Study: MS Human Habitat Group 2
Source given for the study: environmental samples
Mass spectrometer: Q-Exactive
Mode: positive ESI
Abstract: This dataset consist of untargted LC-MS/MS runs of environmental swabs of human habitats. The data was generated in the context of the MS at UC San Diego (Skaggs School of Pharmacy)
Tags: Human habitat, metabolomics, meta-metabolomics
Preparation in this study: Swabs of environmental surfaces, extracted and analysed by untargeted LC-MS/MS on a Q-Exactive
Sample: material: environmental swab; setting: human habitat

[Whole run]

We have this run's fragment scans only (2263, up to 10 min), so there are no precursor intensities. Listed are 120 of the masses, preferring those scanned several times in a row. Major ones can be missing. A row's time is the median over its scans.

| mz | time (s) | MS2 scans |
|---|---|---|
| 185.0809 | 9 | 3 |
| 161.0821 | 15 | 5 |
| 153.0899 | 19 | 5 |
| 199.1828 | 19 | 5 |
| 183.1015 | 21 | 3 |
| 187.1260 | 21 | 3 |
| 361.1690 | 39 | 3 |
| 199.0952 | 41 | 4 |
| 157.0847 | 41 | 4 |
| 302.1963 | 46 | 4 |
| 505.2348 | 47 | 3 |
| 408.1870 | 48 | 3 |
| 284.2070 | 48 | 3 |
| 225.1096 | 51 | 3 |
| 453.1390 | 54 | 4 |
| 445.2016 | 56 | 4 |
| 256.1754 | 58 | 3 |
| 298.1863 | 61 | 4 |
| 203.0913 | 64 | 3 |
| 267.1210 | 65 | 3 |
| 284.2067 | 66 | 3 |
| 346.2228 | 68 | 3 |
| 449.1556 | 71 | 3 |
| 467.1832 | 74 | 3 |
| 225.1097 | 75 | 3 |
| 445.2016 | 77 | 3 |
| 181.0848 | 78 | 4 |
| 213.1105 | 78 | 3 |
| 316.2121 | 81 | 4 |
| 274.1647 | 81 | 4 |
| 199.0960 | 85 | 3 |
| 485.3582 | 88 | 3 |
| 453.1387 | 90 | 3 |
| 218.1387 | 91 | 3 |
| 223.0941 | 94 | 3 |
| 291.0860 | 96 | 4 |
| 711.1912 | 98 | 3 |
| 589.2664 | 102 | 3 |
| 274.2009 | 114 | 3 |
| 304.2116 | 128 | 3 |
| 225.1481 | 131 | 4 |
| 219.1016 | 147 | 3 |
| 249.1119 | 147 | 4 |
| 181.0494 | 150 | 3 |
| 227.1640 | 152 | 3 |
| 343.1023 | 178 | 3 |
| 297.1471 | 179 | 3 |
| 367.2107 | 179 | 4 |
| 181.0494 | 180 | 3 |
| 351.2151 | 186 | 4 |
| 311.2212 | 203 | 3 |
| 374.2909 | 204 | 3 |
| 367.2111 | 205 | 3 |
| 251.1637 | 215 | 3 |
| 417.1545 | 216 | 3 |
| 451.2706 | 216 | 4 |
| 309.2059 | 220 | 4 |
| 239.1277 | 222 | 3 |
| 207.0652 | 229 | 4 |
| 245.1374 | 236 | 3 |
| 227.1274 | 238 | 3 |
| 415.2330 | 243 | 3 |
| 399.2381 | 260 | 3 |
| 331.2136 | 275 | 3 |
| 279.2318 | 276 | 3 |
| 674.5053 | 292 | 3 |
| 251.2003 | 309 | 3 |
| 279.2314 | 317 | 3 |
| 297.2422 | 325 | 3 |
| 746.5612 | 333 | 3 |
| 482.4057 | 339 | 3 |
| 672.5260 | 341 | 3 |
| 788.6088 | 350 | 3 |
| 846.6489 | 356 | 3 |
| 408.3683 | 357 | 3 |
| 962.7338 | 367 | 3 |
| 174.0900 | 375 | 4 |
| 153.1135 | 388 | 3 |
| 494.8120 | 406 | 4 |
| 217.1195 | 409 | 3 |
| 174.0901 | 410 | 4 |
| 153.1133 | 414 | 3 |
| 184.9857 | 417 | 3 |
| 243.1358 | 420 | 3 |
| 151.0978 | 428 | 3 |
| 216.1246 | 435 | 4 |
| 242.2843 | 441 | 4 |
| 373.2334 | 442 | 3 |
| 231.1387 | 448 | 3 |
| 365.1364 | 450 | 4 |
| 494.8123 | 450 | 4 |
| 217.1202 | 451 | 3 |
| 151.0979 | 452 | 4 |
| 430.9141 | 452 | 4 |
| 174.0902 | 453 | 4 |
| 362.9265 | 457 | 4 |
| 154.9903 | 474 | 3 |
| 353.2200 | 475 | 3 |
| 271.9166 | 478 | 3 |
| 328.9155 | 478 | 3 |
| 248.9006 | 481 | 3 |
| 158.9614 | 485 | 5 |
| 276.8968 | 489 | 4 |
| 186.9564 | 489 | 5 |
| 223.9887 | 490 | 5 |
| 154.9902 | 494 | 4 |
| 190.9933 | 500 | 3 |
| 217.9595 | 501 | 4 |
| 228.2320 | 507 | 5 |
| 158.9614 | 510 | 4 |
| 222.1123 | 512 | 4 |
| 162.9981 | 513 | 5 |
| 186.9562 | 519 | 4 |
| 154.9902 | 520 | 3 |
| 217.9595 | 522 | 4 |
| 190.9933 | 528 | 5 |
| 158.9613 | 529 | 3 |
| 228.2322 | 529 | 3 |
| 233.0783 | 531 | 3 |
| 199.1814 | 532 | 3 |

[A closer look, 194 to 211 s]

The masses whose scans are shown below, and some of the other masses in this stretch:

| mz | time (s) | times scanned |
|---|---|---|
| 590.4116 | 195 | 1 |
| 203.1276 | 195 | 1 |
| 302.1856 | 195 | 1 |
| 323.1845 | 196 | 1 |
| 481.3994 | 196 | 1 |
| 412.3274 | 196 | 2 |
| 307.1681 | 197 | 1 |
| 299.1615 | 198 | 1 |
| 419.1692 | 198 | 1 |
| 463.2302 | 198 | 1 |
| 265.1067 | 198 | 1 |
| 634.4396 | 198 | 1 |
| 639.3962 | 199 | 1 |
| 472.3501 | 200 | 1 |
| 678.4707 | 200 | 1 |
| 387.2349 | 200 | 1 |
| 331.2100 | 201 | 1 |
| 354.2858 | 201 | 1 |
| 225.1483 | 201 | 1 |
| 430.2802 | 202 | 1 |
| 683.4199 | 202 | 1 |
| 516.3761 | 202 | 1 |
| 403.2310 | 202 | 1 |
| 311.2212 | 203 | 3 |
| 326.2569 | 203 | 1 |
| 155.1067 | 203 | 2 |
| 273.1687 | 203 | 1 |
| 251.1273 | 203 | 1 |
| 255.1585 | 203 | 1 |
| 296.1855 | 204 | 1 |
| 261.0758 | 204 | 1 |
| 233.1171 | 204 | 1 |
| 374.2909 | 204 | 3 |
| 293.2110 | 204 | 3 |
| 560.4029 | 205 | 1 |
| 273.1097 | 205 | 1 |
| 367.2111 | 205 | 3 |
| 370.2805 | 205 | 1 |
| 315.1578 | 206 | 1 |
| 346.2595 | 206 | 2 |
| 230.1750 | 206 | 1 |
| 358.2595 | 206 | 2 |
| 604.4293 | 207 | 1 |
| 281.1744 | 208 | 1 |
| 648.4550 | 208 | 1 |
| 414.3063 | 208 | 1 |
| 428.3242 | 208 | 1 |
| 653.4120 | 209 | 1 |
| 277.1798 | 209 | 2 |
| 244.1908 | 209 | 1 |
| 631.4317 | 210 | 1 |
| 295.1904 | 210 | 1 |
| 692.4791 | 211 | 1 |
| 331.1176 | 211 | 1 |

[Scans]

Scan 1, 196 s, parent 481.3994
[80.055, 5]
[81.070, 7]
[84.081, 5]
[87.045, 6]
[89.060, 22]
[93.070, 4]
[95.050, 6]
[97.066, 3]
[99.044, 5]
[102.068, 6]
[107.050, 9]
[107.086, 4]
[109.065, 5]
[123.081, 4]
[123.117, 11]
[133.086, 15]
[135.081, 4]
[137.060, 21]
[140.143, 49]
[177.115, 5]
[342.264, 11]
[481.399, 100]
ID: Ion C28H53N2O4+, likely [M+H]+ of C28H52N2O4; structure open. Estimated probability 0.95. Likely class: Fatty Acyls.
Structure candidates for C28H52N2O4 [M+H]+, most likely first: 16% Bis(2,2,6,6-tetramethyl-4-piperidyl)sebacate, CC1(C)CC(OC(=O)CCCCCCCCC(=O)OC2CC(C)(C)NC(C)(C)C2)CC(C)(C)N1; 4% CC1(C)CC(OC(=O)C(CCCCCCCC(=O)O)C2CC(C)(C)NC(C)(C)C2)CC(C)(C)N1; 3% bis(2,2,4,6-tetramethylpiperidin-4-yl) decanedioate, CC1CC(C)(OC(=O)CCCCCCCCC(=O)OC2(C)CC(C)NC(C)(C)C2)CC(C)(C)N1; 3% bis(2,2,6,6-tetramethylpiperidin-3-yl) decanedioate, CC1(C)CCC(OC(=O)CCCCCCCCC(=O)OC2CCC(C)(C)NC2(C)C)C(C)(C)N1; 74% other
Assigned peaks: 481.399 = precursor; 342.264 = C19H36NO4+; 140.143 = C9H18N+; 137.060 = C8H9O2+; 135.081 = C9H11O+; 123.117 = C9H15+; 123.081 = C8H11O+; 109.065 = C7H9O+; 107.086 = C8H11+; 107.050 = C7H7O+; 99.044 = C5H7O2+; 95.050 = C6H7O+; 93.070 = C7H9+; 84.081 = C5H10N+; 81.070 = C6H9+

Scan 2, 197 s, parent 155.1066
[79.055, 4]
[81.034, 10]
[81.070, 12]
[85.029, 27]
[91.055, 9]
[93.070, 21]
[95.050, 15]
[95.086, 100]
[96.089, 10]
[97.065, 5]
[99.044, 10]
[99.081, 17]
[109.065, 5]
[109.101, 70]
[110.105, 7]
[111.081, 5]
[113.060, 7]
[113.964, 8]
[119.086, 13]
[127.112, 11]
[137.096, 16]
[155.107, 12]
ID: The ion is C9H15O2+. Estimated probability 1.00.
Assigned peaks: 155.107 = precursor; 137.096 = C9H13O+ (H2O lost); 127.112 = C8H15O+ (CO lost); 119.086 = C9H11+ (2 H2O lost); 113.060 = C6H9O2+ (C3H6 lost); 111.081 = C7H11O+ (C2H4O lost); 109.101 = C8H13+ (CH2O2 lost); 109.065 = C7H9O+ (C2H6O lost); 99.081 = C6H11O+ (C3H4O lost); 99.044 = C5H7O2+ (C4H8 lost); 97.065 = C6H9O+ (C3H6O lost); 95.086 = C7H11+ (C2H4O2 lost); 95.050 = C6H7O+ (C3H8O lost); 93.070 = C7H9+ (C2H6O2 lost); 91.055 = C7H7+; 85.029 = C4H5O2+ (C5H10 lost); 81.070 = C6H9+ (C3H6O2 lost); 81.034 = C5H5O+ (C4H10O lost)

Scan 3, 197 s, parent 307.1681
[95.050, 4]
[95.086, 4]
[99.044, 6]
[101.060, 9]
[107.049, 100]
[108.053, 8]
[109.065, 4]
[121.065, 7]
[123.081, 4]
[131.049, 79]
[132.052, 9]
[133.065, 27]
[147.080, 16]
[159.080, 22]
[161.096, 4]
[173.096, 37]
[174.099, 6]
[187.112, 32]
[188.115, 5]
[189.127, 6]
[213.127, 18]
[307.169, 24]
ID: The ion is C21H23O2+. Estimated probability 0.98.
Assigned peaks: 307.169 = precursor; 213.127 = C15H17O+ (C6H6O lost); 189.127 = C13H17O+; 187.112 = C13H15O+; 173.096 = C12H13O+; 159.080 = C11H11O+; 147.080 = C10H11O+; 133.065 = C9H9O+; 131.049 = C9H7O+; 121.065 = C8H9O+; 107.049 = C7H7O+; 101.060 = C5H9O2+; 99.044 = C5H7O2+

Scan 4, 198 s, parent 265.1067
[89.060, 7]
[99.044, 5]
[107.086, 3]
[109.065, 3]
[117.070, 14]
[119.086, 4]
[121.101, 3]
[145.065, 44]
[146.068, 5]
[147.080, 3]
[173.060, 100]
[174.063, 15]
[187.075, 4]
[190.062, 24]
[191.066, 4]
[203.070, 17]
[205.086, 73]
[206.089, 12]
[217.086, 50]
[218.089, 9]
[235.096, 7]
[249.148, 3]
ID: The ion is C14H17O5+. Estimated probability 1.00.
Assigned peaks: 235.096 = C13H15O4+ (CH2O lost); 217.086 = C13H13O3+ (CH4O2 lost); 205.086 = C12H13O3+ (C2H4O2 lost); 203.070 = C12H11O3+ (C2H6O2 lost); 190.062 = C11H10O3+•; 187.075 = C12H11O2+ (C2H6O3 lost); 173.060 = C11H9O2+ (C3H8O3 lost); 145.065 = C10H9O+; 119.086 = C9H11+; 117.070 = C9H9+; 99.044 = C5H7O2+; 89.060 = C4H9O2+

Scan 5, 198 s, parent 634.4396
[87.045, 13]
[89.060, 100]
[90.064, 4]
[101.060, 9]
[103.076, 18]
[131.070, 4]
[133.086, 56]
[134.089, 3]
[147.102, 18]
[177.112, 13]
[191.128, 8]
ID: Ion C29H64NO13+, likely [M+NH4]+ of C29H60O13; structure open. Estimated probability 0.85. Likely class: Organooxygen compounds.
Structure candidates for C29H60O13 [M+NH4]+, most likely first: 13% CCCCOCCOCCOCCOCCOCCOCCOCCOCCOCCOCCOCCOCCOC; 87% other
Assigned peaks: 191.128 = C9H19O4+; 177.112 = C8H17O4+; 147.102 = C7H15O3+; 133.086 = C6H13O3+; 103.076 = C5H11O2+; 101.060 = C5H9O2+; 89.060 = C4H9O2+; 87.045 = C4H7O2+

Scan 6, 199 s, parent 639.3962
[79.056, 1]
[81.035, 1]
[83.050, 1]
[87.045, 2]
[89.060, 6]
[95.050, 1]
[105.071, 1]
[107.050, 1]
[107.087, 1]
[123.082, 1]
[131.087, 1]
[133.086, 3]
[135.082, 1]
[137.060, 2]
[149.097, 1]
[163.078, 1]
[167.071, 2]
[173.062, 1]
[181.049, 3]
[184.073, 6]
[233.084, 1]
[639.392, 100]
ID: Comes out with scan 5, and the two masses fit one molecule, C29H60O13, as [M+NH4]+ there and [M+Na]+ here. Going by this scan only: By mass alone: 167.071 C9H11O3+, 137.060 C8H9O2+, 133.086 C6H13O3+, 89.060 C4H9O2+, 87.045 C4H7O2+. Possible markers: 133.086 (polyethylene glycol unit), 89.060 (polyethylene glycol unit).

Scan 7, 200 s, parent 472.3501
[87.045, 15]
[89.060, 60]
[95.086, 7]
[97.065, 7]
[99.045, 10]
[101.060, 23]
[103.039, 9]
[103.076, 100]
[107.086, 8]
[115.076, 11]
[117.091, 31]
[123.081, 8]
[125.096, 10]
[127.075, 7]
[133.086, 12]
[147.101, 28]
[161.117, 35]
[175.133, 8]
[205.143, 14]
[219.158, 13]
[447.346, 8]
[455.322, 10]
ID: Ion C22H50NO9+, likely [M+NH4]+ of C22H46O9; structure open. Estimated probability 0.96. Likely class: Organooxygen compounds.
Structure candidates for C22H46O9 [M+NH4]+, most likely first: 9% OCCCOCCCOCCCOCCCOCCCOCCCOCCOCCO (in silico); 3% CC(CO)OCC(C)OCC(C)OCC(C)OCC(C)OCC(C)OCCOCCO (in silico); 88% other
Assigned peaks: 455.322 = C22H47O9+ (NH3 lost); 205.143 = C10H21O4+; 175.133 = C9H19O3+; 161.117 = C8H17O3+; 147.101 = C7H15O3+; 133.086 = C6H13O3+; 127.075 = C7H11O2+; 125.096 = C8H13O+; 123.081 = C8H11O+; 117.091 = C6H13O2+; 115.076 = C6H11O2+; 107.086 = C8H11+; 103.076 = C5H11O2+; 103.039 = C4H7O3+; 101.060 = C5H9O2+; 99.045 = C5H7O2+; 97.065 = C6H9O+; 95.086 = C7H11+; 89.060 = C4H9O2+; 87.045 = C4H7O2+

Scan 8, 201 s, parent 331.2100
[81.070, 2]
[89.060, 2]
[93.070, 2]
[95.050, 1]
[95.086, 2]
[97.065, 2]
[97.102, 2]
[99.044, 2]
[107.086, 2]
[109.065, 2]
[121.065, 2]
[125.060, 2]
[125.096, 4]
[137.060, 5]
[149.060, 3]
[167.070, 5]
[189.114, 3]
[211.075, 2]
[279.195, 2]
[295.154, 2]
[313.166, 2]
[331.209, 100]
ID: Best ion formula, uncertain: C13H27N6O4+. This spectrum alone may not be enough to confirm it. Estimated probability 0.56.
Assigned peaks: 331.209 = precursor; 189.114 = C10H13N4+; 167.070 = C9H11O3+; 149.060 = C9H9O2+; 137.060 = C8H9O2+; 125.096 = C8H13O+; 125.060 = C7H9O2+; 121.065 = C8H9O+; 109.065 = C7H9O+; 107.086 = C8H11+; 99.044 = C5H7O2+; 97.102 = C7H13+; 97.065 = C6H9O+; 95.086 = C7H11+; 95.050 = C6H7O+; 93.070 = C7H9+; 89.060 = C4H9O2+; 81.070 = C6H9+

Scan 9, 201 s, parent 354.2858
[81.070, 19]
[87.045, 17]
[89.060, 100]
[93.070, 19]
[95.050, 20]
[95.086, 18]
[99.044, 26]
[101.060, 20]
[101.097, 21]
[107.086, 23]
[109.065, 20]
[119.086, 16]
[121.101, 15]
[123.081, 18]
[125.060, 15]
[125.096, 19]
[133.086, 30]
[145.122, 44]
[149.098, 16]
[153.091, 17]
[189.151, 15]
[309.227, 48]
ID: By mass alone: 145.122 C8H17O2+, 133.086 C6H13O3+, 125.096 C8H13O+, 125.060 C7H9O2+, 123.081 C8H11O+, 121.101 C9H13+, 119.086 C9H11+, 109.065 C7H9O+, 107.086 C8H11+, 101.097 C6H13O+, 101.060 C5H9O2+, 99.044 C5H7O2+, 95.086 C7H11+, 95.050 C6H7O+, 93.070 C7H9+, 89.060 C4H9O2+, 87.045 C4H7O2+, 81.070 C6H9+. Possible markers: 133.086 (polyethylene glycol unit), 89.060 (polyethylene glycol unit).

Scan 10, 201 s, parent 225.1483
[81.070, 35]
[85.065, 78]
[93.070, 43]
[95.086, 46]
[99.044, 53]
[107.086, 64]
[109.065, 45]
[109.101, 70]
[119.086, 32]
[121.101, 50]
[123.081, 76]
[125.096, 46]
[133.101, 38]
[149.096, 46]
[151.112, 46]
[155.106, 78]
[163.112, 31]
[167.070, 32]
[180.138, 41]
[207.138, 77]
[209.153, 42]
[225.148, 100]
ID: The ion is C13H21O3+. Estimated probability 1.00.
Assigned peaks: 225.148 = precursor; 207.138 = C13H19O2+ (H2O lost); 167.070 = C9H11O3+ (C4H10 lost); 163.112 = C11H15O+ (C2H6O2 lost); 155.106 = C9H15O2+ (C4H6O lost); 151.112 = C10H15O+ (C3H6O2 lost); 149.096 = C10H13O+ (C3H8O2 lost); 133.101 = C10H13+ (C3H8O3 lost); 125.096 = C8H13O+; 123.081 = C8H11O+; 121.101 = C9H13+; 119.086 = C9H11+; 109.101 = C8H13+; 109.065 = C7H9O+; 107.086 = C8H11+; 99.044 = C5H7O2+; 95.086 = C7H11+; 93.070 = C7H9+; 85.065 = C5H9O+; 81.070 = C6H9+

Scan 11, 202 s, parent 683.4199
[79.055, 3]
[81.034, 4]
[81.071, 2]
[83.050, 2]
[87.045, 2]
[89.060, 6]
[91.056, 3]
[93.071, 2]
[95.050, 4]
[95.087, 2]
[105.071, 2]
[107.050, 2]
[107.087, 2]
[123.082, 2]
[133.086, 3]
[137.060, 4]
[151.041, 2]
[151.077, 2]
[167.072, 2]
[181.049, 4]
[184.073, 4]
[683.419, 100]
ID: By mass alone: 133.086 C6H13O3+, 95.050 C6H7O+, 89.060 C4H9O2+, 81.034 C5H5O+, 79.055 C6H7+. Possible markers: 133.086 (polyethylene glycol unit), 89.060 (polyethylene glycol unit).

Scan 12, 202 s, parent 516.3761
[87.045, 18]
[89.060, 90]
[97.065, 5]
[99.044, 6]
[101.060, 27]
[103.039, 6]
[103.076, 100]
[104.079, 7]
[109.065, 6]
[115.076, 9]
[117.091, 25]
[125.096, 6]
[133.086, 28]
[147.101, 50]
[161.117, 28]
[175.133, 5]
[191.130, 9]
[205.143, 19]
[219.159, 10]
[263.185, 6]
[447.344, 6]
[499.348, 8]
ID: Ion C24H54NO10+, likely [M+NH4]+ of C24H50O10; structure open. Estimated probability 0.97. Likely class: Organooxygen compounds.
Assigned peaks: 499.348 = C24H51O10+ (NH3 lost); 263.185 = C13H27O5+; 219.159 = C11H23O4+; 205.143 = C10H21O4+; 175.133 = C9H19O3+; 161.117 = C8H17O3+; 147.101 = C7H15O3+; 133.086 = C6H13O3+; 125.096 = C8H13O+; 117.091 = C6H13O2+; 115.076 = C6H11O2+; 109.065 = C7H9O+; 103.076 = C5H11O2+; 103.039 = C4H7O3+; 101.060 = C5H9O2+; 99.044 = C5H7O2+; 97.065 = C6H9O+; 89.060 = C4H9O2+; 87.045 = C4H7O2+

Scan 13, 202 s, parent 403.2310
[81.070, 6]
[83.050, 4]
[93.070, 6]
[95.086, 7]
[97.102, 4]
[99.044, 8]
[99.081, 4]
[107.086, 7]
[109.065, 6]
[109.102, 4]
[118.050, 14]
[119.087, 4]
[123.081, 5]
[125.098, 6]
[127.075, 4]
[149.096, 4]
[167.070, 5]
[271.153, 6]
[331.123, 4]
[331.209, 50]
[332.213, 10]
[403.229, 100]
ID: By mass alone: 149.096 C10H13O+, 127.075 C7H11O2+, 123.081 C8H11O+, 118.050 C4H8NO3+, 109.102 C8H13+, 109.065 C7H9O+, 107.086 C8H11+, 99.081 C6H11O+, 99.044 C5H7O2+, 97.102 C7H13+, 95.086 C7H11+, 93.070 C7H9+, 83.050 C5H7O+, 81.070 C6H9+.

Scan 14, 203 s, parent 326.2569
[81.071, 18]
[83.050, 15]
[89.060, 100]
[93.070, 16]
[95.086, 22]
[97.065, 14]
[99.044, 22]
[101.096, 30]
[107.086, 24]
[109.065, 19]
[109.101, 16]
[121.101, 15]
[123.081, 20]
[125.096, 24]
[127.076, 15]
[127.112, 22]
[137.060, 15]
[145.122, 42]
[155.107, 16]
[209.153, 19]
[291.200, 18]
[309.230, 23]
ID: By mass alone: 125.096 C8H13O+, 123.081 C8H11O+, 121.101 C9H13+, 109.101 C8H13+, 109.065 C7H9O+, 107.086 C8H11+, 101.096 C6H13O+, 99.044 C5H7O2+, 97.065 C6H9O+, 95.086 C7H11+, 93.070 C7H9+, 89.060 C4H9O2+, 83.050 C5H7O+, 81.071 C6H9+. Possible markers: 89.060 (polyethylene glycol unit).

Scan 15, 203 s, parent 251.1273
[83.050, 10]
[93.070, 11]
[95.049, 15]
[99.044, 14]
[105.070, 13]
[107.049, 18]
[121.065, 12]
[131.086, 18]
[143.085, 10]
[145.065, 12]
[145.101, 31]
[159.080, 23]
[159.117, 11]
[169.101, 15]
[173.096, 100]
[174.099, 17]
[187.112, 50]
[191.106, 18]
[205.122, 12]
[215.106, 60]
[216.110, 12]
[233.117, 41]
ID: The ion is C14H19O4+. Estimated probability 1.00.
Assigned peaks: 233.117 = C14H17O3+ (H2O lost); 215.106 = C14H15O2+ (2 H2O lost); 205.122 = C13H17O2+ (CH2O2 lost); 191.106 = C12H15O2+ (C2H4O2 lost); 187.112 = C13H15O+ (CH2O2 + H2O lost); 173.096 = C12H13O+ (C2H6O3 lost); 169.101 = C13H13+; 159.117 = C12H15+ (C2H4O4 lost); 159.080 = C11H11O+ (C3H8O3 lost); 145.101 = C11H13+; 145.065 = C10H9O+; 143.085 = C11H11+; 131.086 = C10H11+; 121.065 = C8H9O+; 107.049 = C7H7O+; 105.070 = C8H9+; 99.044 = C5H7O2+; 95.049 = C6H7O+; 93.070 = C7H9+; 83.050 = C5H7O+

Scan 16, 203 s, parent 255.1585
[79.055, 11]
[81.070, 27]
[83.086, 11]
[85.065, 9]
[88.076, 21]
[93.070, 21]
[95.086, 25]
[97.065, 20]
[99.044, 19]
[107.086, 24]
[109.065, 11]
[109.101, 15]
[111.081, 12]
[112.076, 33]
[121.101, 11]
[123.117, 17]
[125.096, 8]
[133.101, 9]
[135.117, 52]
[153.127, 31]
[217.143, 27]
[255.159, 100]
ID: The ion is C14H23O4+. Estimated probability 0.97.
Assigned peaks: 255.159 = precursor; 217.143 = C11H21O4+ (C3H2 lost); 153.127 = C10H17O+; 135.117 = C10H15+; 133.101 = C10H13+; 125.096 = C8H13O+; 123.117 = C9H15+; 121.101 = C9H13+; 111.081 = C7H11O+; 109.101 = C8H13+; 109.065 = C7H9O+; 107.086 = C8H11+; 99.044 = C5H7O2+; 97.065 = C6H9O+; 95.086 = C7H11+; 93.070 = C7H9+; 85.065 = C5H9O+; 83.086 = C6H11+; 81.070 = C6H9+; 79.055 = C6H7+

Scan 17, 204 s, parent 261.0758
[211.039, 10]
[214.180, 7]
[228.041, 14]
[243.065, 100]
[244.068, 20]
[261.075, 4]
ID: Ion C14H13O5+, likely [M+H]+ of C14H12O5; structure open. Estimated probability 0.72.
Structure candidates for C14H12O5 [M+H]+, most likely first: 12% 2-Methoxystypandrone, COC1=CC(=O)c2c(cc(C)c(C(C)=O)c2O)C1=O; 88% other
Assigned peaks: 261.075 = precursor; 243.065 = C14H11O4+ (H2O lost); 228.041 = C13H8O4+•; 211.039 = C13H7O3+

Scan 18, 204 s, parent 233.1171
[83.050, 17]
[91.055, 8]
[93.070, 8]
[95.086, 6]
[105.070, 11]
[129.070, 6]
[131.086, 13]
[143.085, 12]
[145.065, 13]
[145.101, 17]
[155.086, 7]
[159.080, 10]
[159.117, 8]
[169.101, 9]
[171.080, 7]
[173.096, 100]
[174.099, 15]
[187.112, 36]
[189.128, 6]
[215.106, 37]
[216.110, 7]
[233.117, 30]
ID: The ion is C14H17O3+. Estimated probability 1.00.
Assigned peaks: 233.117 = precursor; 215.106 = C14H15O2+ (H2O lost); 189.128 = C13H17O+ (CO2 lost); 187.112 = C13H15O+ (CH2O2 lost); 173.096 = C12H13O+ (C2H4O2 lost); 171.080 = C12H11O+ (C2H6O2 lost); 169.101 = C13H13+ (CH2O2 + H2O lost); 159.117 = C12H15+ (C2H2O3 lost); 159.080 = C11H11O+ (C3H6O2 lost); 155.086 = C12H11+ (C2H6O3 lost); 145.101 = C11H13+ (C3H4O3 lost); 145.065 = C10H9O+ (C4H8O2 lost); 143.085 = C11H11+ (C3H6O3 lost); 131.086 = C10H11+; 129.070 = C10H9+; 105.070 = C8H9+; 95.086 = C7H11+; 93.070 = C7H9+; 91.055 = C7H7+; 83.050 = C5H7O+

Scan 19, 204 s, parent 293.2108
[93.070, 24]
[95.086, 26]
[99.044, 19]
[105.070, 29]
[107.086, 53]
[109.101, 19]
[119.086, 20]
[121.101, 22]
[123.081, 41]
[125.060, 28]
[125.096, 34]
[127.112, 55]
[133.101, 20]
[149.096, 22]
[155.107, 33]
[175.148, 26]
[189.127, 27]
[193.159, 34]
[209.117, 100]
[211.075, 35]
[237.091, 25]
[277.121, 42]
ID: The ion is C18H29O3+. Estimated probability 0.99.
Assigned peaks: 209.117 = C12H17O3+ (C6H12 lost); 193.159 = C13H21O+; 189.127 = C13H17O+; 175.148 = C13H19+; 155.107 = C9H15O2+; 149.096 = C10H13O+; 133.101 = C10H13+; 127.112 = C8H15O+; 125.096 = C8H13O+; 125.060 = C7H9O2+; 123.081 = C8H11O+; 121.101 = C9H13+; 119.086 = C9H11+; 109.101 = C8H13+; 107.086 = C8H11+; 105.070 = C8H9+; 99.044 = C5H7O2+; 95.086 = C7H11+; 93.070 = C7H9+

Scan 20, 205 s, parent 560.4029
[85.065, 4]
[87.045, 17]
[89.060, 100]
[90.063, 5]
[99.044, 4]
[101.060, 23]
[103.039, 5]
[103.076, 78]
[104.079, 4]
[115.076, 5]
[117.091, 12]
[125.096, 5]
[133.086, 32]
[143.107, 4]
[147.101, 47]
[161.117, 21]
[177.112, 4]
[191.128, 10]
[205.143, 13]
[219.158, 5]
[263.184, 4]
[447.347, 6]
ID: By mass alone: 161.117 C8H17O3+, 147.101 C7H15O3+, 133.086 C6H13O3+, 117.091 C6H13O2+, 115.076 C6H11O2+, 103.076 C5H11O2+, 101.060 C5H9O2+, 89.060 C4H9O2+, 87.045 C4H7O2+. Possible markers: 133.086 (polyethylene glycol unit), 89.060 (polyethylene glycol unit).

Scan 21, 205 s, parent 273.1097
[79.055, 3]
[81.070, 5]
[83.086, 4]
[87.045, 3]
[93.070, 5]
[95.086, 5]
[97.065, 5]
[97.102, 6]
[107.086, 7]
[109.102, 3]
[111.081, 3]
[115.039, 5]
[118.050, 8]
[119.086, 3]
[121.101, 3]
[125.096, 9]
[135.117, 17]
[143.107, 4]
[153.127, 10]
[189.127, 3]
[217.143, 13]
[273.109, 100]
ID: Best ion formula, uncertain: C14H18NaO4+. Estimated probability 0.68.
Structure candidates for C14H18O4 [M+Na]+, most likely first: 12% Cinoxate, CCOCCOC(=O)C=Cc1ccc(OC)cc1; 88% other
Assigned peaks: 273.109 = precursor; 189.127 = C13H17O+ (CHNaO3 lost); 153.127 = C10H17O+; 143.107 = C8H15O2+; 135.117 = C10H15+; 125.096 = C8H13O+; 121.101 = C9H13+; 119.086 = C9H11+; 115.039 = C5H7O3+; 111.081 = C7H11O+; 109.102 = C8H13+; 107.086 = C8H11+; 97.102 = C7H13+; 97.065 = C6H9O+; 95.086 = C7H11+; 93.070 = C7H9+; 87.045 = C4H7O2+; 83.086 = C6H11+; 81.070 = C6H9+; 79.055 = C6H7+

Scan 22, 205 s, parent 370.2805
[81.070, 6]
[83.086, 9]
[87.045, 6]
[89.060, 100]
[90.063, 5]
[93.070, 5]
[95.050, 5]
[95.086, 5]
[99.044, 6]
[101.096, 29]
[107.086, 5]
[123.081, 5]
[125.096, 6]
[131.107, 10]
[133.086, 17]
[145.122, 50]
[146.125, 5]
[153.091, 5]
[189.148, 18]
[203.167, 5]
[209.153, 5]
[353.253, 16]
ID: Ion C17H40NO7+, likely [M+NH4]+ of C17H36O7; structure open. Estimated probability 0.79. Likely class: Organooxygen compounds.
Assigned peaks: 189.148 = C10H21O3+; 153.091 = C9H13O2+; 145.122 = C8H17O2+; 133.086 = C6H13O3+; 131.107 = C7H15O2+; 125.096 = C8H13O+; 123.081 = C8H11O+; 107.086 = C8H11+; 101.096 = C6H13O+; 99.044 = C5H7O2+; 95.086 = C7H11+; 95.050 = C6H7O+; 93.070 = C7H9+; 89.060 = C4H9O2+; 87.045 = C4H7O2+; 83.086 = C6H11+; 81.070 = C6H9+

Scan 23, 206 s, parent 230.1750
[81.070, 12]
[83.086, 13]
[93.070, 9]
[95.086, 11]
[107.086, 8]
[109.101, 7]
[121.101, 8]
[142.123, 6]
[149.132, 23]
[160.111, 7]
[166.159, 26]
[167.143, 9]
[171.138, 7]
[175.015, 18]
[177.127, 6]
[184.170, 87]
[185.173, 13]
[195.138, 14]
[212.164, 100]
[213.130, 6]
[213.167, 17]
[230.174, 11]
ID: Ion C12H24NO3+, likely [M+H]+ of C12H23NO3; structure open. Estimated probability 0.94. Likely class: Fatty Acyls.
Structure candidates for C12H23NO3 [M+H]+, most likely first: 21% 12-amino-12-oxododecanoic acid, NC(=O)CCCCCCCCCCC(=O)O (in silico); 79% other
Assigned peaks: 230.174 = precursor; 212.164 = C12H22NO2+ (H2O lost); 195.138 = C12H19O2+ (H2O + NH3 lost); 184.170 = C11H22NO+ (CH2O2 lost); 177.127 = C12H17O+ (2 H2O + NH3 lost); 171.138 = C10H19O2+ (C2H5NO lost); 167.143 = C11H19O+ (CH5NO2 lost); 166.159 = C11H20N+ (CH2O2 + H2O lost); 149.132 = C11H17+; 142.123 = C8H16NO+ (C4H8O2 lost); 121.101 = C9H13+; 109.101 = C8H13+; 107.086 = C8H11+; 95.086 = C7H11+; 93.070 = C7H9+; 83.086 = C6H11+; 81.070 = C6H9+

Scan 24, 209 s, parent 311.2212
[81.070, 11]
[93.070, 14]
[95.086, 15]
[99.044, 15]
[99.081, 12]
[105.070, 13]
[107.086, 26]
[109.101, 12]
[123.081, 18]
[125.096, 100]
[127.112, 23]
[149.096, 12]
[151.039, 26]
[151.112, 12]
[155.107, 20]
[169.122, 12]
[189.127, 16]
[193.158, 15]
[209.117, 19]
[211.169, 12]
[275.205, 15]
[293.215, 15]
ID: The ion is C18H31O4+. Estimated probability 1.00.
Assigned peaks: 211.169 = C13H23O2+; 209.117 = C12H17O3+; 193.158 = C13H21O+; 169.122 = C10H17O2+; 155.107 = C9H15O2+; 151.112 = C10H15O+; 151.039 = C8H7O3+; 149.096 = C10H13O+; 127.112 = C8H15O+; 125.096 = C8H13O+; 123.081 = C8H11O+; 109.101 = C8H13+; 107.086 = C8H11+; 105.070 = C8H9+; 99.081 = C6H11O+; 99.044 = C5H7O2+; 95.086 = C7H11+; 93.070 = C7H9+; 81.070 = C6H9+

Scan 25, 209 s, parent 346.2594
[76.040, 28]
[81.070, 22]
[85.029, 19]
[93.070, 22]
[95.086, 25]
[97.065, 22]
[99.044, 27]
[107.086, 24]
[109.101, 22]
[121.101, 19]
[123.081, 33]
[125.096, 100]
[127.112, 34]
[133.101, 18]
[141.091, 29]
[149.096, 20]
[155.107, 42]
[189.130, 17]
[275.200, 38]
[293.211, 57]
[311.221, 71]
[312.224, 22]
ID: The ion is C18H36NO5+. Estimated probability 0.96.
Assigned peaks: 155.107 = C9H15O2+; 149.096 = C10H13O+; 141.091 = C8H13O2+; 133.101 = C10H13+; 127.112 = C8H15O+; 125.096 = C8H13O+; 123.081 = C8H11O+; 121.101 = C9H13+; 109.101 = C8H13+; 107.086 = C8H11+; 99.044 = C5H7O2+; 97.065 = C6H9O+; 95.086 = C7H11+; 93.070 = C7H9+; 85.029 = C4H5O2+; 81.070 = C6H9+

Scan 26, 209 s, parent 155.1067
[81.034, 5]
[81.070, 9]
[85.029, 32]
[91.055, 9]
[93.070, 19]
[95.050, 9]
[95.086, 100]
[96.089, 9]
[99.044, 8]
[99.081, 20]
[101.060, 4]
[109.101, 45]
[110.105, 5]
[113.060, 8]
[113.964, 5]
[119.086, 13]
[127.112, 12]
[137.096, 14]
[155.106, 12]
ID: The ion is C9H15O2+. Estimated probability 1.00.
Assigned peaks: 155.106 = precursor; 137.096 = C9H13O+ (H2O lost); 127.112 = C8H15O+ (CO lost); 119.086 = C9H11+ (2 H2O lost); 113.060 = C6H9O2+ (C3H6 lost); 109.101 = C8H13+ (CH2O2 lost); 101.060 = C5H9O2+ (C4H6 lost); 99.081 = C6H11O+ (C3H4O lost); 99.044 = C5H7O2+ (C4H8 lost); 95.086 = C7H11+ (C2H4O2 lost); 95.050 = C6H7O+ (C3H8O lost); 93.070 = C7H9+ (C2H6O2 lost); 91.055 = C7H7+; 85.029 = C4H5O2+ (C5H10 lost); 81.070 = C6H9+ (C3H6O2 lost); 81.034 = C5H5O+ (C4H10O lost)

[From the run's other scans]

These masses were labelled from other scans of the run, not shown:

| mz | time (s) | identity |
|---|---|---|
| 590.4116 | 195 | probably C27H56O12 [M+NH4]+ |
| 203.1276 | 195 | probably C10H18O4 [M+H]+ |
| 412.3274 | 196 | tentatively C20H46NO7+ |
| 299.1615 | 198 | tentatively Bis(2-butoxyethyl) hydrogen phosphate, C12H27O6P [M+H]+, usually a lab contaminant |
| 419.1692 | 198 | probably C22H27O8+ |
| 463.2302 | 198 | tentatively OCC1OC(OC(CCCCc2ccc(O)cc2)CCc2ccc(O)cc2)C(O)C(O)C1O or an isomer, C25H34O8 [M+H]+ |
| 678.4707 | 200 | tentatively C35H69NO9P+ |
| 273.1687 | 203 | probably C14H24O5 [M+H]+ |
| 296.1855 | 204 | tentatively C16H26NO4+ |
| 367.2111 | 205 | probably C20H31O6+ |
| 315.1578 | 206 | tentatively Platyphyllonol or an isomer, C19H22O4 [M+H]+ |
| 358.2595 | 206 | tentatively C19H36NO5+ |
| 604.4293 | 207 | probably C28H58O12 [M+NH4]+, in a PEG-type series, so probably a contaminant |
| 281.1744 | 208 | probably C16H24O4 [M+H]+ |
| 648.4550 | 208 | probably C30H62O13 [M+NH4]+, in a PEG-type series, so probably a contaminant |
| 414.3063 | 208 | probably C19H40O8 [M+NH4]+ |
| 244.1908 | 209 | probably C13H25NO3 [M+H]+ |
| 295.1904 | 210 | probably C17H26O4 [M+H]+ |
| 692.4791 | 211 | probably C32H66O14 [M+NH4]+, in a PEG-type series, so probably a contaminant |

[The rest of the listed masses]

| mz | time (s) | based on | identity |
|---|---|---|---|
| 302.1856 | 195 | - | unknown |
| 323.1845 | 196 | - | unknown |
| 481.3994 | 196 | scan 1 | probably C28H52N2O4 [M+H]+ |
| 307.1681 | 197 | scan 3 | C21H23O2+ |
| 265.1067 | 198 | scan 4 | C14H17O5+ |
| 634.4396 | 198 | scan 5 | probably C29H60O13 [M+NH4]+ |
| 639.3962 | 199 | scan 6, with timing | probably [M+Na]+ of the molecule that gives 634.4396 (C29H60O13) |
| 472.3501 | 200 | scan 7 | probably C22H46O9 [M+NH4]+, in a PEG-type series, so probably a contaminant |
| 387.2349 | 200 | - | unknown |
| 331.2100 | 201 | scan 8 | tentatively C13H27N6O4+ |
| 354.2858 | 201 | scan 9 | unknown |
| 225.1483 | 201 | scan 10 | C13H21O3+ |
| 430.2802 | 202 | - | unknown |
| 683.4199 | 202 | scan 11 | unknown |
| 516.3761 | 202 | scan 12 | probably C24H50O10 [M+NH4]+, in a PEG-type series, so probably a contaminant |
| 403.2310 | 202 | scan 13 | unknown |
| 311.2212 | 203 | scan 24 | C18H31O4+ |
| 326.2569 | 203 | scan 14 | unknown |
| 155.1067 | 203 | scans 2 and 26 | C9H15O2+ |
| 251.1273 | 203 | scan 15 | C14H19O4+ |
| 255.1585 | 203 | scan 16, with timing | probably [M+H-H2O]+ of the molecule that gives 273.1687 (C14H24O5) |
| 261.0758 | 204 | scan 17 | probably C14H12O5 [M+H]+ |
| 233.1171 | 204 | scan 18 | C14H17O3+ |
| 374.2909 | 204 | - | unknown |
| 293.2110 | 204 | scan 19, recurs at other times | C18H29O3+ (perhaps background, or a peak's tail) |
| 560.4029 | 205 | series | likely an ethoxylated polymer, in a series 44.026 Da apart in neutral mass |
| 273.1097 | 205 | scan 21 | tentatively C14H18NaO4+ |
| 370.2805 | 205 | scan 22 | probably C17H36O7 [M+NH4]+ |
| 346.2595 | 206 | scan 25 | C18H36NO5+ |
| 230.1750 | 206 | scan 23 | probably C12H23NO3 [M+H]+ |
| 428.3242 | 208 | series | likely an ethoxylated polymer, in a series 44.026 Da apart in neutral mass |
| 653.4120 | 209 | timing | probably [M+Na]+ of the molecule that gives 648.4550 (C30H62O13), in a PEG-type series, so probably a contaminant |
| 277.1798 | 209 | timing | probably [M+H-H2O]+ of the molecule that gives 295.1904 (C17H26O4) |
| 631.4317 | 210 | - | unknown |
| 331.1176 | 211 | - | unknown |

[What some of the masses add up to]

- At 198 s, 2 masses probably come from one molecule, C29H60O13: 634.4396 [M+NH4]+ and 639.3962 [M+Na]+.
- At 203 s, 2 masses probably come from one molecule, C14H24O5: 273.1687 [M+H]+ and 255.1585 [M+H-H2O]+.
- At 208 s, 2 masses probably come from one molecule, C30H62O13, in a PEG-type series, so probably a contaminant: 648.4550 [M+NH4]+ and 653.4120 [M+Na]+.
- At 210 s, 2 masses probably come from one molecule, C17H26O4: 295.1904 [M+H]+ and 277.1798 [M+H-H2O]+.